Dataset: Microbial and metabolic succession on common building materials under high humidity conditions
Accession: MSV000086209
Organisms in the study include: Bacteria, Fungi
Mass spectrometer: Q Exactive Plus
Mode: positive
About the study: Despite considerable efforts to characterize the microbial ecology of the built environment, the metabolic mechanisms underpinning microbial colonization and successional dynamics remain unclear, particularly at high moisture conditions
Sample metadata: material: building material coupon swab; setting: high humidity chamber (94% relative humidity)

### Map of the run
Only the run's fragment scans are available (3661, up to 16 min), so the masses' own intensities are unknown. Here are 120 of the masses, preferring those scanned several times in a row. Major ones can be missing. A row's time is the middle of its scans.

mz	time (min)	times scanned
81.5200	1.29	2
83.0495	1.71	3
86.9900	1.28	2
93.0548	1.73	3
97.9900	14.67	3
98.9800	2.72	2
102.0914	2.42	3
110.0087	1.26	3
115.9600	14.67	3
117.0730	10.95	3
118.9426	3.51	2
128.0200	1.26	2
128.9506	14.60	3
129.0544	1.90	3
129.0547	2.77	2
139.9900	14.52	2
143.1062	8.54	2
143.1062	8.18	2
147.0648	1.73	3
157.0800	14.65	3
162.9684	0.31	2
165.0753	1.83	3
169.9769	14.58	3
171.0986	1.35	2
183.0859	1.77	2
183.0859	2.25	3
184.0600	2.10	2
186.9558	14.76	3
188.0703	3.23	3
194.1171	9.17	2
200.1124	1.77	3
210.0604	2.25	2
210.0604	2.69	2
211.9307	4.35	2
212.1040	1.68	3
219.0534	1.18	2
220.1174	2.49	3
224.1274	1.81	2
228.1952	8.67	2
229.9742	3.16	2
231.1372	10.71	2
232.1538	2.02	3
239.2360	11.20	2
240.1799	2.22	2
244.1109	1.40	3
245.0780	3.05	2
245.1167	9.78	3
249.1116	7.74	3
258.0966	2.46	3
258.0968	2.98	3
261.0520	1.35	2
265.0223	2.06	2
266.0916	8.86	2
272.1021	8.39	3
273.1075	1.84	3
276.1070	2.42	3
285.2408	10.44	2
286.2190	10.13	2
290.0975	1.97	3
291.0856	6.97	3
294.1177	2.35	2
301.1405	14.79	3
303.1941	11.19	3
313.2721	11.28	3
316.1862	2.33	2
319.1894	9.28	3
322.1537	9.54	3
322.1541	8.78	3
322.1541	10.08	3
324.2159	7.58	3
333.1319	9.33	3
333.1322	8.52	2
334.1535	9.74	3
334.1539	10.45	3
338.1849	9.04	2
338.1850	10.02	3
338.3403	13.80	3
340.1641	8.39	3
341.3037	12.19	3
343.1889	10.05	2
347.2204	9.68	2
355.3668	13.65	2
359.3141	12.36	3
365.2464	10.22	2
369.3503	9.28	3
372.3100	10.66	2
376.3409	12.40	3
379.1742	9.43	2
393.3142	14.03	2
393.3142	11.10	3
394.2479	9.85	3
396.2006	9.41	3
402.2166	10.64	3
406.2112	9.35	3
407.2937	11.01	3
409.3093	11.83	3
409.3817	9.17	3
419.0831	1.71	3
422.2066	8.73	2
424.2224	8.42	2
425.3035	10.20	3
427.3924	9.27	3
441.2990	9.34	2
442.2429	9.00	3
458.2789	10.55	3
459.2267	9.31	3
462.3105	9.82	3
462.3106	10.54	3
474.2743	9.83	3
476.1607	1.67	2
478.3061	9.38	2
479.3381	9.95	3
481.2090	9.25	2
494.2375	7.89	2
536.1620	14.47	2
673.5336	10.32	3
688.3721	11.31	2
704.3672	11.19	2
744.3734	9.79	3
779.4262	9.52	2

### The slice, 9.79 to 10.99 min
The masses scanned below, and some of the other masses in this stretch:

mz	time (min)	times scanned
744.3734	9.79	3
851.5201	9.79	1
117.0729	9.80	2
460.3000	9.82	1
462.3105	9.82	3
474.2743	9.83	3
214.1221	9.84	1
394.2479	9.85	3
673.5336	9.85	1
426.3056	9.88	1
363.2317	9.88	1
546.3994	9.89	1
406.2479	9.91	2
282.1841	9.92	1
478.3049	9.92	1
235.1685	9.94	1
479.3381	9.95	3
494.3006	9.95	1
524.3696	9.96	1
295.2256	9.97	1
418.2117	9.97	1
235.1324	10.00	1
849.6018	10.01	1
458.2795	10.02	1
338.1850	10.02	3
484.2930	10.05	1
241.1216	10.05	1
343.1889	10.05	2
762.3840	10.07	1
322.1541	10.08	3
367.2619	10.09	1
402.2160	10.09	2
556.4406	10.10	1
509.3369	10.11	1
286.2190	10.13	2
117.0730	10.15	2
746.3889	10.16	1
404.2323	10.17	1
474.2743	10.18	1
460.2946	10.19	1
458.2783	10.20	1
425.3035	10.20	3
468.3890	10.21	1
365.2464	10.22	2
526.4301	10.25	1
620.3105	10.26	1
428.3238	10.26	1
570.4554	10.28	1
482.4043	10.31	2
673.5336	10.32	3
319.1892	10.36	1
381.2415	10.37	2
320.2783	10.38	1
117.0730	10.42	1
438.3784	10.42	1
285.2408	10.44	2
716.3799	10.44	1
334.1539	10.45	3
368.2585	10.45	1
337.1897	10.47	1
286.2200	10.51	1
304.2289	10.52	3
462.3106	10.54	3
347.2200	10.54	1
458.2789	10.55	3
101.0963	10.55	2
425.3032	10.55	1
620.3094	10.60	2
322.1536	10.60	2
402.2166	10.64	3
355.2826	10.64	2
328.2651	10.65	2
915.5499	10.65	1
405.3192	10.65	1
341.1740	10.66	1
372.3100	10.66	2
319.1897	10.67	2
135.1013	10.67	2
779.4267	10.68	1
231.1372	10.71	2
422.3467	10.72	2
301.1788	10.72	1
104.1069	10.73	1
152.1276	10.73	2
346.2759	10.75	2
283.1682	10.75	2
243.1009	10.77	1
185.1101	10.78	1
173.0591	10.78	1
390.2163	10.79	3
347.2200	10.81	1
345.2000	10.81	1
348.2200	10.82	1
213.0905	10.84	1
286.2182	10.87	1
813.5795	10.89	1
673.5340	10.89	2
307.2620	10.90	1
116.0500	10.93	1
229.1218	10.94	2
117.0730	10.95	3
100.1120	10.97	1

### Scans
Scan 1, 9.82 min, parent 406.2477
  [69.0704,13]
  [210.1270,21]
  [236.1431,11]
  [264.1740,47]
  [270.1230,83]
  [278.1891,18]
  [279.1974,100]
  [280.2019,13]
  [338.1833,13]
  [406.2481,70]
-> C25H32N3O2+; most likely C25H31N3O2 as [M+H]+. No structure assigned. Estimated probability 0.99. Class: Carboxylic acids and derivatives.

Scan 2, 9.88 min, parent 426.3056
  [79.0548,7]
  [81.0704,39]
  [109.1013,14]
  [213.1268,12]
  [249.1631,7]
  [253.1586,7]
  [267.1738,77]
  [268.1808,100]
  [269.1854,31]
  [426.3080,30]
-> Fragments with one fitting formula: 109.1013 C8H13+, 81.0704 C6H9+, 79.0548 C6H7+.

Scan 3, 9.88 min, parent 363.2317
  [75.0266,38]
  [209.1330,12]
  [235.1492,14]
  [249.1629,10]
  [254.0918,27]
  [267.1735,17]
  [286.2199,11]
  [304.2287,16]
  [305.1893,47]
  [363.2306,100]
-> Not annotated.

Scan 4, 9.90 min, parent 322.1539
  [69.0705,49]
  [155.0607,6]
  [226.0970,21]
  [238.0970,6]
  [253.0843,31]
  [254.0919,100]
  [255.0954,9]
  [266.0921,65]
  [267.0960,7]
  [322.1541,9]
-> Composition C19H20N3O2+; not identified further. Estimated probability 1.00. Class: Indoles and derivatives.

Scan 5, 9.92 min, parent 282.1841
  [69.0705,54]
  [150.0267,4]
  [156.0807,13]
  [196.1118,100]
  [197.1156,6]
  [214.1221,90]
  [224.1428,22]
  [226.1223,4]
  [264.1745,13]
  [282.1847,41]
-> Composition C19H24NO+; not identified further. Estimated probability 0.99.

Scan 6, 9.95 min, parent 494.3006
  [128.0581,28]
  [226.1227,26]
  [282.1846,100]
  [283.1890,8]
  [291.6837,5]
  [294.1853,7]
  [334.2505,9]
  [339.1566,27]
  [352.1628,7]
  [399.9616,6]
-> C29H40N3O4+; most likely C29H39N3O4 as [M+H]+. No structure assigned. Estimated probability 0.95.
Ranked candidates for C29H39N3O4 [M+H]+: C=CC(C)(C)C(=O)Nc1c(CC=C(C)C)cc(CC=C(C)C)cc1C(=O)CC1NC(=O)C(C)NC1=O (0.16) | not listed (0.84)

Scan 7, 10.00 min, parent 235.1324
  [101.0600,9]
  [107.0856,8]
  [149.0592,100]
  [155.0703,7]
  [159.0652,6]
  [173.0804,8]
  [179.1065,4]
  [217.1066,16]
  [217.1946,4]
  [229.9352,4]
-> Composition C14H19O3+; not identified further. Estimated probability 0.96.

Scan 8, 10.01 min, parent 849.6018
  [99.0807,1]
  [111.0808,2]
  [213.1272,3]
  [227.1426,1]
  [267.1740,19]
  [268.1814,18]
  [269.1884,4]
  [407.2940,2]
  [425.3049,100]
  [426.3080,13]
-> Best ion formula, uncertain: C56H81O6+. Another ion of the same compound would help confirm this. Estimated probability 0.75.

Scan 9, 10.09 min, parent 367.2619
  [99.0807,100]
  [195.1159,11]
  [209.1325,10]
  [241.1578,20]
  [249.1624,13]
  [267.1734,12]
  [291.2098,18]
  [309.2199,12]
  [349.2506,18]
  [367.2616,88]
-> Best ion formula, uncertain: C25H35O2+. Estimated probability 0.83.

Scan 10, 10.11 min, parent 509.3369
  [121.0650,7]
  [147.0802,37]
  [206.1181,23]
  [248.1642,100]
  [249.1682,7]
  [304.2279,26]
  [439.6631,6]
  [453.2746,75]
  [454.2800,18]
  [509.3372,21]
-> Best ion formula, uncertain: C31H45N2O4+. Estimated probability 0.51.

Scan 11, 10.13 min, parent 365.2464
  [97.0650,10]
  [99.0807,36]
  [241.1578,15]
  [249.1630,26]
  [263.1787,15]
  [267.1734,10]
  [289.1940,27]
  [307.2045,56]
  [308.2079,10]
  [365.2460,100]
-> Best ion formula, uncertain: C25H33O2+. Estimated probability 0.63.

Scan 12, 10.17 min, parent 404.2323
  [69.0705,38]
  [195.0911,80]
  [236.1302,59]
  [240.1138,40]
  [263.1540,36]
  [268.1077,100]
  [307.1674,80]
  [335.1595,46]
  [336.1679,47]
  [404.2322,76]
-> C25H30N3O2+; most likely C25H29N3O2 as [M+H]+. No structure assigned. Estimated probability 0.96.

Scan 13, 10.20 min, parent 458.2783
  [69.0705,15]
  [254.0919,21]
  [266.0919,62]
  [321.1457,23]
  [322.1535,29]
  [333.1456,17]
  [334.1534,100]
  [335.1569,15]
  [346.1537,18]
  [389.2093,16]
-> C29H36N3O2+; most likely C29H35N3O2 as [M+H]+. No structure assigned. Estimated probability 0.99. Class: Indoles and derivatives.
Ranked candidates for C29H35N3O2 [M+H]+: C=CC(C)(C)c1[nH]c2c(CC=C(C)C)cc(CC=C(C)C)cc2c1C=c1nc(O)c(=C)[nH]c1=O (0.09) | C=CC(C)(C)c1[nH]c2ccc(CC=C(C)C)c(CC=C(C)C)c2c1C=c1nc(O)c(=C)[nH]c1=O (0.03) | not listed (0.88)

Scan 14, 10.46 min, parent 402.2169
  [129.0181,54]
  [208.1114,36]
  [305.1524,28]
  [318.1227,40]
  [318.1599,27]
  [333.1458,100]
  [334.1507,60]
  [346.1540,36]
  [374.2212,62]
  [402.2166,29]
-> C25H28N3O2+; most likely C25H27N3O2 as [M+H]+. No structure assigned. Estimated probability 0.99.

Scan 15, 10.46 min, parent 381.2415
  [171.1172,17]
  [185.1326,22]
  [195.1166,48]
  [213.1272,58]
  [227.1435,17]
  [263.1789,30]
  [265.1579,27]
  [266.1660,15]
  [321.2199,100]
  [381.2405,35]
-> Composition C25H33O3+; not identified further. Estimated probability 0.92. Class: Steroids and steroid derivatives.

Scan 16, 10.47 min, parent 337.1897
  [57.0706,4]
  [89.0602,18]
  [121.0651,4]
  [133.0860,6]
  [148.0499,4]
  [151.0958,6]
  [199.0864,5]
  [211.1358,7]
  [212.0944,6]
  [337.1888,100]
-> Fragments with one fitting formula: 133.0860 C6H13O3+, 121.0651 C8H9O+, 89.0602 C4H9O2+, 57.0706 C4H9+. Commonly read as 133.0860 (polyethylene glycol unit), 89.0602 (polyethylene glycol unit), though other structures fit.

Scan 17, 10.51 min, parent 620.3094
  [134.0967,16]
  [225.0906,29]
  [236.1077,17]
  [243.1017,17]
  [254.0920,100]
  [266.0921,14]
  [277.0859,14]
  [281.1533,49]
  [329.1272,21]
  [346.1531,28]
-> [M+H]+ of C38H41N3O5; a weak lead is C=CC(C)(C)c1[nH]c2ccccc2c1C=C1NC(=O)C2(CC(C)C=CC2C=Cc2c(O)cc(CC=C(C)C)c(O)c2C=O)NC1=O or something close to it. Estimated probability 0.52. Class: Prenol lipids.
Ranked candidates for C38H41N3O5 [M+H]+: C=CC(C)(C)c1[nH]c2ccccc2c1C=C1NC(=O)C2(CC(C)C=CC2C=Cc2c(O)cc(CC=C(C)C)c(O)c2C=O)NC1=O (0.25) | C=CC(C)(C)c1[nH]c2ccccc2c1C=C1NC(=O)C2(CC(C=Cc3c(O)cc(CC=C(C)C)c(O)c3C=O)C=CC2C)NC1=O (0.11) | not listed (0.64)

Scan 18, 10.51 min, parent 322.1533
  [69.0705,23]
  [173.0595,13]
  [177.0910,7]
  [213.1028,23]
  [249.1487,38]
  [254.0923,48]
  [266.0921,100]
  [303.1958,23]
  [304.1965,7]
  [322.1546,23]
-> C19H20N3O2+; most likely C19H19N3O2 as [M+H]+. No structure assigned. Estimated probability 0.78.
Ranked candidates for C19H19N3O2 [M+H]+: C=CC(C)(C)c1[nH]c2ccccc2c1C=c1nc(O)c(=C)[nH]c1=O (0.41) | CC(C)=CCc1cccc2c3c([nH]c12)-c1nc(O)cc(=O)n1CC3 (in silico) (0.04) | not listed (0.55)

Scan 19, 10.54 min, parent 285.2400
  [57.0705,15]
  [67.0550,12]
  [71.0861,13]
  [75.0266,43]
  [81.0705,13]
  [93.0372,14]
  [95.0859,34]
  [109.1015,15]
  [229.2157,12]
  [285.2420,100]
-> Composition C17H33O3+; not identified further. Estimated probability 1.00. Class: Glycerolipids.

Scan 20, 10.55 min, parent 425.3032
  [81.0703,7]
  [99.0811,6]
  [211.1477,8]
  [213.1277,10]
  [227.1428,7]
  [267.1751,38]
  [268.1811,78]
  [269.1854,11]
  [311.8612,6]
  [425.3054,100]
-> C28H41O3+; most likely C28H40O3 as [M+H]+. No structure assigned. Estimated probability 0.76. Class: Steroids and steroid derivatives.
Ranked candidates for C28H40O3 [M+H]+: CC(C=CC(CO)C(C)(C)O)C1CCC2=C3C=CC4=CC(=O)CCC4(C)C3CCC21C (0.10) | CC(C=CC(C)(O)C(C)(C)O)C1CCC2=C3C=CC4=CC(=O)CCC4(C)C3CCC21C (in silico) (0.09) | not listed (0.81)

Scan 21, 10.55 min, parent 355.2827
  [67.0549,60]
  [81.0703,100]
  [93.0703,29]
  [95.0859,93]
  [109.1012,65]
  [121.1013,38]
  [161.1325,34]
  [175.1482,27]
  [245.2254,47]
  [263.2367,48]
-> C21H39O4+; most likely C21H38O4 as [M+H]+. No structure assigned. Estimated probability 0.95.

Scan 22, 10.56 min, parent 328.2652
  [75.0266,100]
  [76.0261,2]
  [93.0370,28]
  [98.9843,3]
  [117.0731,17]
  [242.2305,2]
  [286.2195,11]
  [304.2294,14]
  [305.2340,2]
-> Ranked ion formulas (unconfirmed): C19H38NOS+, score 0.17. Mass differences fit C3H6 to 286.2195.

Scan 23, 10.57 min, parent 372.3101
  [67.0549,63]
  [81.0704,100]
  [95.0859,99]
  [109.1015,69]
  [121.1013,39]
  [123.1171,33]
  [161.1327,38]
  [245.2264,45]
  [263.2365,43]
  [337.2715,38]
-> Comes out with scan 21, and the two masses fit one molecule, C21H38O4, as [M+H]+ there and [M+NH4]+ here. C21H38O4, seen as [M+NH4]+: MG 18:2. Belongs to monoacylglycerol.

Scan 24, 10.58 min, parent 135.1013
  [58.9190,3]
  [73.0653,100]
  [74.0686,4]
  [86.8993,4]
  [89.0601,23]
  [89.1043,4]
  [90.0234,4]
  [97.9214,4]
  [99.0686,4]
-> [M+H]+ of C6H14O3, probably 2-(2-Ethoxyethoxy)ethanol, CCOCCOCCO. Estimated probability 0.80. Class: Organooxygen compounds.
Ranked candidates for C6H14O3 [M+H]+: 2-(2-Ethoxyethoxy)ethanol, CCOCCOCCO (0.80) | not listed (0.20)

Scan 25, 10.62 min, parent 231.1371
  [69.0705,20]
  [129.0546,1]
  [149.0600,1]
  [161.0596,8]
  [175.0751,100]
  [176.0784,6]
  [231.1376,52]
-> C15H19O2+; most likely C15H18O2 as [M+H]+. No structure assigned. Estimated probability 0.81.

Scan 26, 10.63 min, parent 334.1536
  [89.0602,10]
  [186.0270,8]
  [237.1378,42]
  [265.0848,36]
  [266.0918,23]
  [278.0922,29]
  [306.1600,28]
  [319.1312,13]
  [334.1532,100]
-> Likely calcium adduct ion: CaC13H28NO6+. Estimated probability 0.57.

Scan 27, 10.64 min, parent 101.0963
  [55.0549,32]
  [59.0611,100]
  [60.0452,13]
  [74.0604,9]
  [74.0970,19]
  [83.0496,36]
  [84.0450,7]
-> C6H13O+; most likely C6H12O as [M+H]+. No structure assigned. Much of the strong signal is not assigned to this ion.

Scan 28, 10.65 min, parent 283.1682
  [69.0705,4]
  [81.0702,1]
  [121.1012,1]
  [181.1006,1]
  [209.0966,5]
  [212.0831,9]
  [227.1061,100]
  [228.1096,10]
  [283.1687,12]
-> Composition C19H23O2+; not identified further. Estimated probability 0.99.

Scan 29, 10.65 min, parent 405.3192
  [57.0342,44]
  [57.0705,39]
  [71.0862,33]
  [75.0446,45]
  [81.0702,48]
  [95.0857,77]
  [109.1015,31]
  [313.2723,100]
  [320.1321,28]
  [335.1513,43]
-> [M+H]+ of C22H44O6; a weak lead is [3-(2,3-dihydroxypropoxy)-2-hydroxypropyl] hexadecanoate, CCCCCCCCCCCCCCCC(=O)OCC(O)COCC(O)CO or something close to it. Estimated probability 0.52. Class: Glycerolipids.
Ranked candidates for C22H44O6 [M+H]+: [3-(2,3-dihydroxypropoxy)-2-hydroxypropyl] hexadecanoate, CCCCCCCCCCCCCCCC(=O)OCC(O)COCC(O)CO (0.34) | [2-(2,3-dihydroxypropoxy)-3-hydroxypropyl] hexadecanoate, CCCCCCCCCCCCCCCC(=O)OCC(CO)OCC(O)CO (0.06) | CCCCCCCCCCCCCCCC(=O)OC(CO)COCC(O)CO (in silico) (0.03) | not listed (0.57)

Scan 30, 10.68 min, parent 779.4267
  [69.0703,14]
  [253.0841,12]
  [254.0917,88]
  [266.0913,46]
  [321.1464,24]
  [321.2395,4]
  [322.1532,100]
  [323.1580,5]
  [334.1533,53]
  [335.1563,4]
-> Composition C48H55N6O4+; not identified further. Estimated probability 0.98. Class: Indoles and derivatives.
Ranked candidates for C24H27N3O2 [2M+H]+: C=CC(C)(C)c1[nH]c2cc(CC=C(C)C)ccc2c1C=c1nc(O)c(=C)nc1O (0.21) | C=CC(C)(C)c1[nH]c2ccc(CC=C(C)C)cc2c1C=c1nc(O)c(=C)[nH]c1=O (0.07) | C=CC(C)(C)c1[nH]c2c(CC=C(C)C)cccc2c1C=c1nc(O)c(=C)[nH]c1=O (0.06) | not listed (0.66)

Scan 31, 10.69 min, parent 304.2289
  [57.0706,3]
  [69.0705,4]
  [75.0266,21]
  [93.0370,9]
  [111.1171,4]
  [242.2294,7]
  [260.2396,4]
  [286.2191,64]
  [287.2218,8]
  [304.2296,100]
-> Ranked ion formulas (unconfirmed): C16H34NO2S+, score 0.24. Mass differences fit H2O to 286.2191. Fragments with one fitting formula: 111.1171 C8H15+, 69.0705 C5H9+.

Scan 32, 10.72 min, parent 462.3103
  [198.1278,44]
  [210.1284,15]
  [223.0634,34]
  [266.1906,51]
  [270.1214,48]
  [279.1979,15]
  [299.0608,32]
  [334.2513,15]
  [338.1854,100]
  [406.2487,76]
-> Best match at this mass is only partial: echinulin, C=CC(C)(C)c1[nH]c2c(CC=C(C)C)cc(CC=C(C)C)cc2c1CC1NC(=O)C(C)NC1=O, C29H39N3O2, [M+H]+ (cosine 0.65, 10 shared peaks). Mass differences fit C4H8 to 406.2487.

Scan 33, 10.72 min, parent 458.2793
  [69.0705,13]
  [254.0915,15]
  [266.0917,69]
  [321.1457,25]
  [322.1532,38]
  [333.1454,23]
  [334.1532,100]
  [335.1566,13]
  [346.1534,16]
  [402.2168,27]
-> C29H36N3O2+; most likely C29H35N3O2 as [M+H]+. No structure assigned. Estimated probability 0.99. Class: Indoles and derivatives.
Ranked candidates for C29H35N3O2 [M+H]+: C=CC(C)(C)c1[nH]c2c(CC=C(C)C)cc(CC=C(C)C)cc2c1C=c1nc(O)c(=C)[nH]c1=O (0.09) | C=CC(C)(C)c1[nH]c2ccc(CC=C(C)C)c(CC=C(C)C)c2c1C=c1nc(O)c(=C)[nH]c1=O (0.03) | not listed (0.88)

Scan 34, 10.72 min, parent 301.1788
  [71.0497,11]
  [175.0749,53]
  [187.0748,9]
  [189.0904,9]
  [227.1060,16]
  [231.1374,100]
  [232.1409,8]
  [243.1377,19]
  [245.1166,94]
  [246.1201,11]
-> Composition C19H25O3+; not identified further. Estimated probability 1.00.

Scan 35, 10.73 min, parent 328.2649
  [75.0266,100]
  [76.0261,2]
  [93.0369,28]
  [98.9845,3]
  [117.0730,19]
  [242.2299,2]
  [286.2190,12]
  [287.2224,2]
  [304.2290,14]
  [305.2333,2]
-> Ranked ion formulas (unconfirmed): C19H38NOS+, score 0.24. Mass differences fit C3H6 to 286.2190.

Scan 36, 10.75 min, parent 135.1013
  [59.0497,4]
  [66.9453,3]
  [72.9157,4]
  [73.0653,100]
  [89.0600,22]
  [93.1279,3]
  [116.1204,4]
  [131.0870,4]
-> [M+H]+ of C6H14O3, probably 2-(2-Ethoxyethoxy)ethanol, CCOCCOCCO. Estimated probability 0.80. Class: Organooxygen compounds.
Ranked candidates for C6H14O3 [M+H]+: 2-(2-Ethoxyethoxy)ethanol, CCOCCOCCO (0.80) | not listed (0.20)

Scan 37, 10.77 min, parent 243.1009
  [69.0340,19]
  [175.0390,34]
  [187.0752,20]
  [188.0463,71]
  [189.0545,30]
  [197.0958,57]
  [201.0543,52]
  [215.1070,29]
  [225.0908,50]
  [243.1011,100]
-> Composition C15H15O3+; not identified further. Estimated probability 1.00.

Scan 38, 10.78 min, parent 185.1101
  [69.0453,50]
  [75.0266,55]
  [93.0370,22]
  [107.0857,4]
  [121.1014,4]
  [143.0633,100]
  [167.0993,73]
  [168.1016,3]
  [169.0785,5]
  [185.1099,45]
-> Mass differences fit H2O to 167.0993, C3H6 to 143.0633. Fragments with one fitting formula: 69.0453 C3H5N2+.

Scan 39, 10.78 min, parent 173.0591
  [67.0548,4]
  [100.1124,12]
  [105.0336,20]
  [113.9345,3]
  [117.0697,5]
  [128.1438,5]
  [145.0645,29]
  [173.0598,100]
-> Composition C11H9O2+; not identified further. Possibly formed in the source. Estimated probability 1.00.

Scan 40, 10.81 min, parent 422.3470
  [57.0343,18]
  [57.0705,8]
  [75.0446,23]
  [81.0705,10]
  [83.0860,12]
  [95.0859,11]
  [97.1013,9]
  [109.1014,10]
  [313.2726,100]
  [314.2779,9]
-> Appears at about the same time as scan 29, and the two masses fit one molecule, C22H44O6, as [M+H]+ there and [M+NH4]+ here. [M+NH4]+ of C22H44O6; a weak lead is [3-(2,3-dihydroxypropoxy)-2-hydroxypropyl] hexadecanoate, CCCCCCCCCCCCCCCC(=O)OCC(O)COCC(O)CO or something close to it. Estimated probability 0.52. Class: Glycerolipids.
Ranked candidates for C22H44O6 [M+NH4]+: [3-(2,3-dihydroxypropoxy)-2-hydroxypropyl] hexadecanoate, CCCCCCCCCCCCCCCC(=O)OCC(O)COCC(O)CO (0.42) | CC(C)CCCCCCCCCCCCC(=O)OCC(O)COCC(O)CO (0.05) | CCCCCCCCCCCCCCCC(=O)OC(CO)COCC(O)CO (in silico) (0.05) | [2-(2,3-dihydroxypropoxy)-3-hydroxypropyl] hexadecanoate, CCCCCCCCCCCCCCCC(=O)OCC(CO)OCC(O)CO (0.04) | not listed (0.44)

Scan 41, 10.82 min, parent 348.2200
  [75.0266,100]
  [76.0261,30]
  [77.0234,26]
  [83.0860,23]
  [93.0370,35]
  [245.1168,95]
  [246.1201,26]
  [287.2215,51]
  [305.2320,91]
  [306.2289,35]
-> Fragments with one fitting formula: 83.0860 C6H11+, 77.0234 C2H5O3+.

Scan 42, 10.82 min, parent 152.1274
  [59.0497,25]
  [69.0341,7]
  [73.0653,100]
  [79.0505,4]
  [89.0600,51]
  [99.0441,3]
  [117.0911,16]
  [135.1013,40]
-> [M+NH4]+ of C6H14O3, probably 2-(2-Ethoxyethoxy)ethanol, CCOCCOCCO. Estimated probability 0.81. Class: Organooxygen compounds.
Ranked candidates for C6H14O3 [M+NH4]+: 2-(2-Ethoxyethoxy)ethanol, CCOCCOCCO (0.81) | not listed (0.19)

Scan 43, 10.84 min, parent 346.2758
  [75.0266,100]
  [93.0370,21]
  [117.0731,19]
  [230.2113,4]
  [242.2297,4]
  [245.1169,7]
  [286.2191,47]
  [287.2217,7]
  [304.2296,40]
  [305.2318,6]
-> Ranked ion formulas (unconfirmed): C19H40NO2S+, score 0.12. Mass differences fit C3H6 to 304.2296.

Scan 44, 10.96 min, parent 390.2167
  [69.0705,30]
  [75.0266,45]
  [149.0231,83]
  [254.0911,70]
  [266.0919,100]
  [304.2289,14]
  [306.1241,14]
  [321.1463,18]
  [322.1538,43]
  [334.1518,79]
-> Mass differences fit C5H8 to 322.1538. Fragments with one fitting formula: 69.0705 C5H9+.

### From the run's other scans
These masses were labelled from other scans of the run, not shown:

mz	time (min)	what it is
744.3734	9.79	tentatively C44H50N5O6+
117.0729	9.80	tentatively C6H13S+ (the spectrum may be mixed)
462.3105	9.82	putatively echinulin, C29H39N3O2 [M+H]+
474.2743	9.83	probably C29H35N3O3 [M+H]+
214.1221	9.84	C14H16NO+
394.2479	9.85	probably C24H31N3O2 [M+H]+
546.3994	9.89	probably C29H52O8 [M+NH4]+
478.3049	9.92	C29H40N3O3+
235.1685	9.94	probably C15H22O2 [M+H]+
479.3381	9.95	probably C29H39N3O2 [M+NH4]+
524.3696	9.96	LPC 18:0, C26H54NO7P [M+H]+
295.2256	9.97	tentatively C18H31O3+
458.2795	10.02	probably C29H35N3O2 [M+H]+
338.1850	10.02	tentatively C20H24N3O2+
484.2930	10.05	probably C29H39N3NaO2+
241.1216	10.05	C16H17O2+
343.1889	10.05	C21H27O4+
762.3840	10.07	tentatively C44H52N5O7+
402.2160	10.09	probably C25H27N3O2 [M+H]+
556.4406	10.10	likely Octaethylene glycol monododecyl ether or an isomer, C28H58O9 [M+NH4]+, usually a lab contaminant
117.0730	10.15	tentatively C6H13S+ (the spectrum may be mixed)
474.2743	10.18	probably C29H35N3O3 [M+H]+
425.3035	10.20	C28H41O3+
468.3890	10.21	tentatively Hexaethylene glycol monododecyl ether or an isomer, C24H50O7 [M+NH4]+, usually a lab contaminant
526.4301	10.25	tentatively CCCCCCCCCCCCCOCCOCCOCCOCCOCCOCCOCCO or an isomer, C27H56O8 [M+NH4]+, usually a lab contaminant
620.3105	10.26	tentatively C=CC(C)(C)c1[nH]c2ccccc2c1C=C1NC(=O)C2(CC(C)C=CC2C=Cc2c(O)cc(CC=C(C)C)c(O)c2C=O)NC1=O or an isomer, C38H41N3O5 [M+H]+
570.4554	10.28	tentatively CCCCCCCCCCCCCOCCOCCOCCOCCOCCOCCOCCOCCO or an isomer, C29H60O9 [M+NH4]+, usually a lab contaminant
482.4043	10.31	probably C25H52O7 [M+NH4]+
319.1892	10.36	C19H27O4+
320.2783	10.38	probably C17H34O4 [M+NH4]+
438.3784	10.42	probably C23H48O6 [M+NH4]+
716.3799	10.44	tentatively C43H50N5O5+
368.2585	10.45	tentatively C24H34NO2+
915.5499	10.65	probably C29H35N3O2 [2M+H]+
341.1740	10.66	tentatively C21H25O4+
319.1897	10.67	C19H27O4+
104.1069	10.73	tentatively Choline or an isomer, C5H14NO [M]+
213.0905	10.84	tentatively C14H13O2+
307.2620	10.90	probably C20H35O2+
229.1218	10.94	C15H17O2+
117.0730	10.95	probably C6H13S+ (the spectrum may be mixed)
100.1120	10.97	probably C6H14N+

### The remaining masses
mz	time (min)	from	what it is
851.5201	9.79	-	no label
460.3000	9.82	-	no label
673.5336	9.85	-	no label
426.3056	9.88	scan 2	no label
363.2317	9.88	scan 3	no label
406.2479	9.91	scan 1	probably C25H31N3O2 [M+H]+
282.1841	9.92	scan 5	C19H24NO+
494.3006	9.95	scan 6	probably C29H39N3O4 [M+H]+
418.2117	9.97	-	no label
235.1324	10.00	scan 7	C14H19O3+
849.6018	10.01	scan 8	tentatively C56H81O6+
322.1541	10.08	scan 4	C19H20N3O2+
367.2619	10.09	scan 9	tentatively C25H35O2+
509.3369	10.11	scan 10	tentatively C31H45N2O4+
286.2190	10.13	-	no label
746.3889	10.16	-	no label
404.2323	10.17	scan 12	probably C25H29N3O2 [M+H]+
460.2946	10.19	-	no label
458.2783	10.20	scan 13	probably C29H35N3O2 [M+H]+
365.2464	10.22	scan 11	tentatively C25H33O2+
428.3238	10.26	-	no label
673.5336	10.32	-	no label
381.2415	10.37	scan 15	C25H33O3+
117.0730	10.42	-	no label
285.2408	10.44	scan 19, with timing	probably [M+H-H2O]+ of the molecule that gives 320.2783 (C17H34O4)
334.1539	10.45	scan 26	probably a calcium adduct ion
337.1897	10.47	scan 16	no label
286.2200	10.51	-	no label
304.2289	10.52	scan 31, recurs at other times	no label (perhaps background, or a peak's tail)
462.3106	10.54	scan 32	no label
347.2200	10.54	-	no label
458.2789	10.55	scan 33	probably C29H35N3O2 [M+H]+
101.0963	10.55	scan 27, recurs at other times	probably C6H12O [M+H]+ (the spectrum may be mixed) (perhaps background, or a peak's tail)
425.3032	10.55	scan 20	probably C28H40O3 [M+H]+
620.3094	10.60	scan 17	tentatively C=CC(C)(C)c1[nH]c2ccccc2c1C=C1NC(=O)C2(CC(C)C=CC2C=Cc2c(O)cc(CC=C(C)C)c(O)c2C=O)NC1=O or an isomer, C38H41N3O5 [M+H]+
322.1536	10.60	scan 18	probably C19H19N3O2 [M+H]+
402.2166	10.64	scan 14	probably C25H27N3O2 [M+H]+
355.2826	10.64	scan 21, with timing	probably [M+H]+ of the molecule that gives 372.3100 (putatively MG 18:2)
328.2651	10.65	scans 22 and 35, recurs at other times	no label (perhaps background, or a peak's tail)
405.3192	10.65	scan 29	tentatively [3-(2,3-dihydroxypropoxy)-2-hydroxypropyl] hexadecanoate or an isomer, C22H44O6 [M+H]+, usually a lab contaminant
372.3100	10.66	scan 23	putatively MG 18:2, C21H38O4 [M+NH4]+
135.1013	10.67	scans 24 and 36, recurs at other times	likely 2-(2-Ethoxyethoxy)ethanol, C6H14O3 [M+H]+, usually a lab contaminant (perhaps background, or a peak's tail)
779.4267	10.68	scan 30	C48H55N6O4+
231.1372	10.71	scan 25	probably C15H18O2 [M+H]+
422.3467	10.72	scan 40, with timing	probably [M+NH4]+ of the molecule that gives 405.3192 (C22H44O6), usually a lab contaminant
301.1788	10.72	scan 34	C19H25O3+
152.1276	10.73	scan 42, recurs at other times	likely 2-(2-Ethoxyethoxy)ethanol, C6H14O3 [M+NH4]+, usually a lab contaminant (perhaps background, or a peak's tail)
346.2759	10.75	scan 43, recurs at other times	no label (perhaps background, or a peak's tail)
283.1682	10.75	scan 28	C19H23O2+
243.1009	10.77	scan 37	C15H15O3+
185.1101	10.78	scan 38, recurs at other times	no label (perhaps background, or a peak's tail)
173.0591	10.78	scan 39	C11H9O2+
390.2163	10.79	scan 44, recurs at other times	no label (perhaps background, or a peak's tail)
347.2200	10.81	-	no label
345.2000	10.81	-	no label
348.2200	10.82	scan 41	no label
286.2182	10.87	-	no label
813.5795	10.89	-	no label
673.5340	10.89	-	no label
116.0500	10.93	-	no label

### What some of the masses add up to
- At 10.38 min, 2 masses probably come from one molecule, C17H34O4: 320.2783 [M+NH4]+ and 285.2408 [M+H-H2O]+.
- At 10.65 min, 2 masses probably come from one molecule, tentatively [3-(2,3-dihydroxypropoxy)-2-hydroxypropyl] hexadecanoate or an isomer (C22H44O6), usually a lab contaminant: 405.3192 [M+H]+ and 422.3467 [M+NH4]+.
- At 10.66 min, 2 masses probably come from one molecule, putatively MG 18:2 (C21H38O4): 372.3100 [M+NH4]+ and 355.2826 [M+H]+.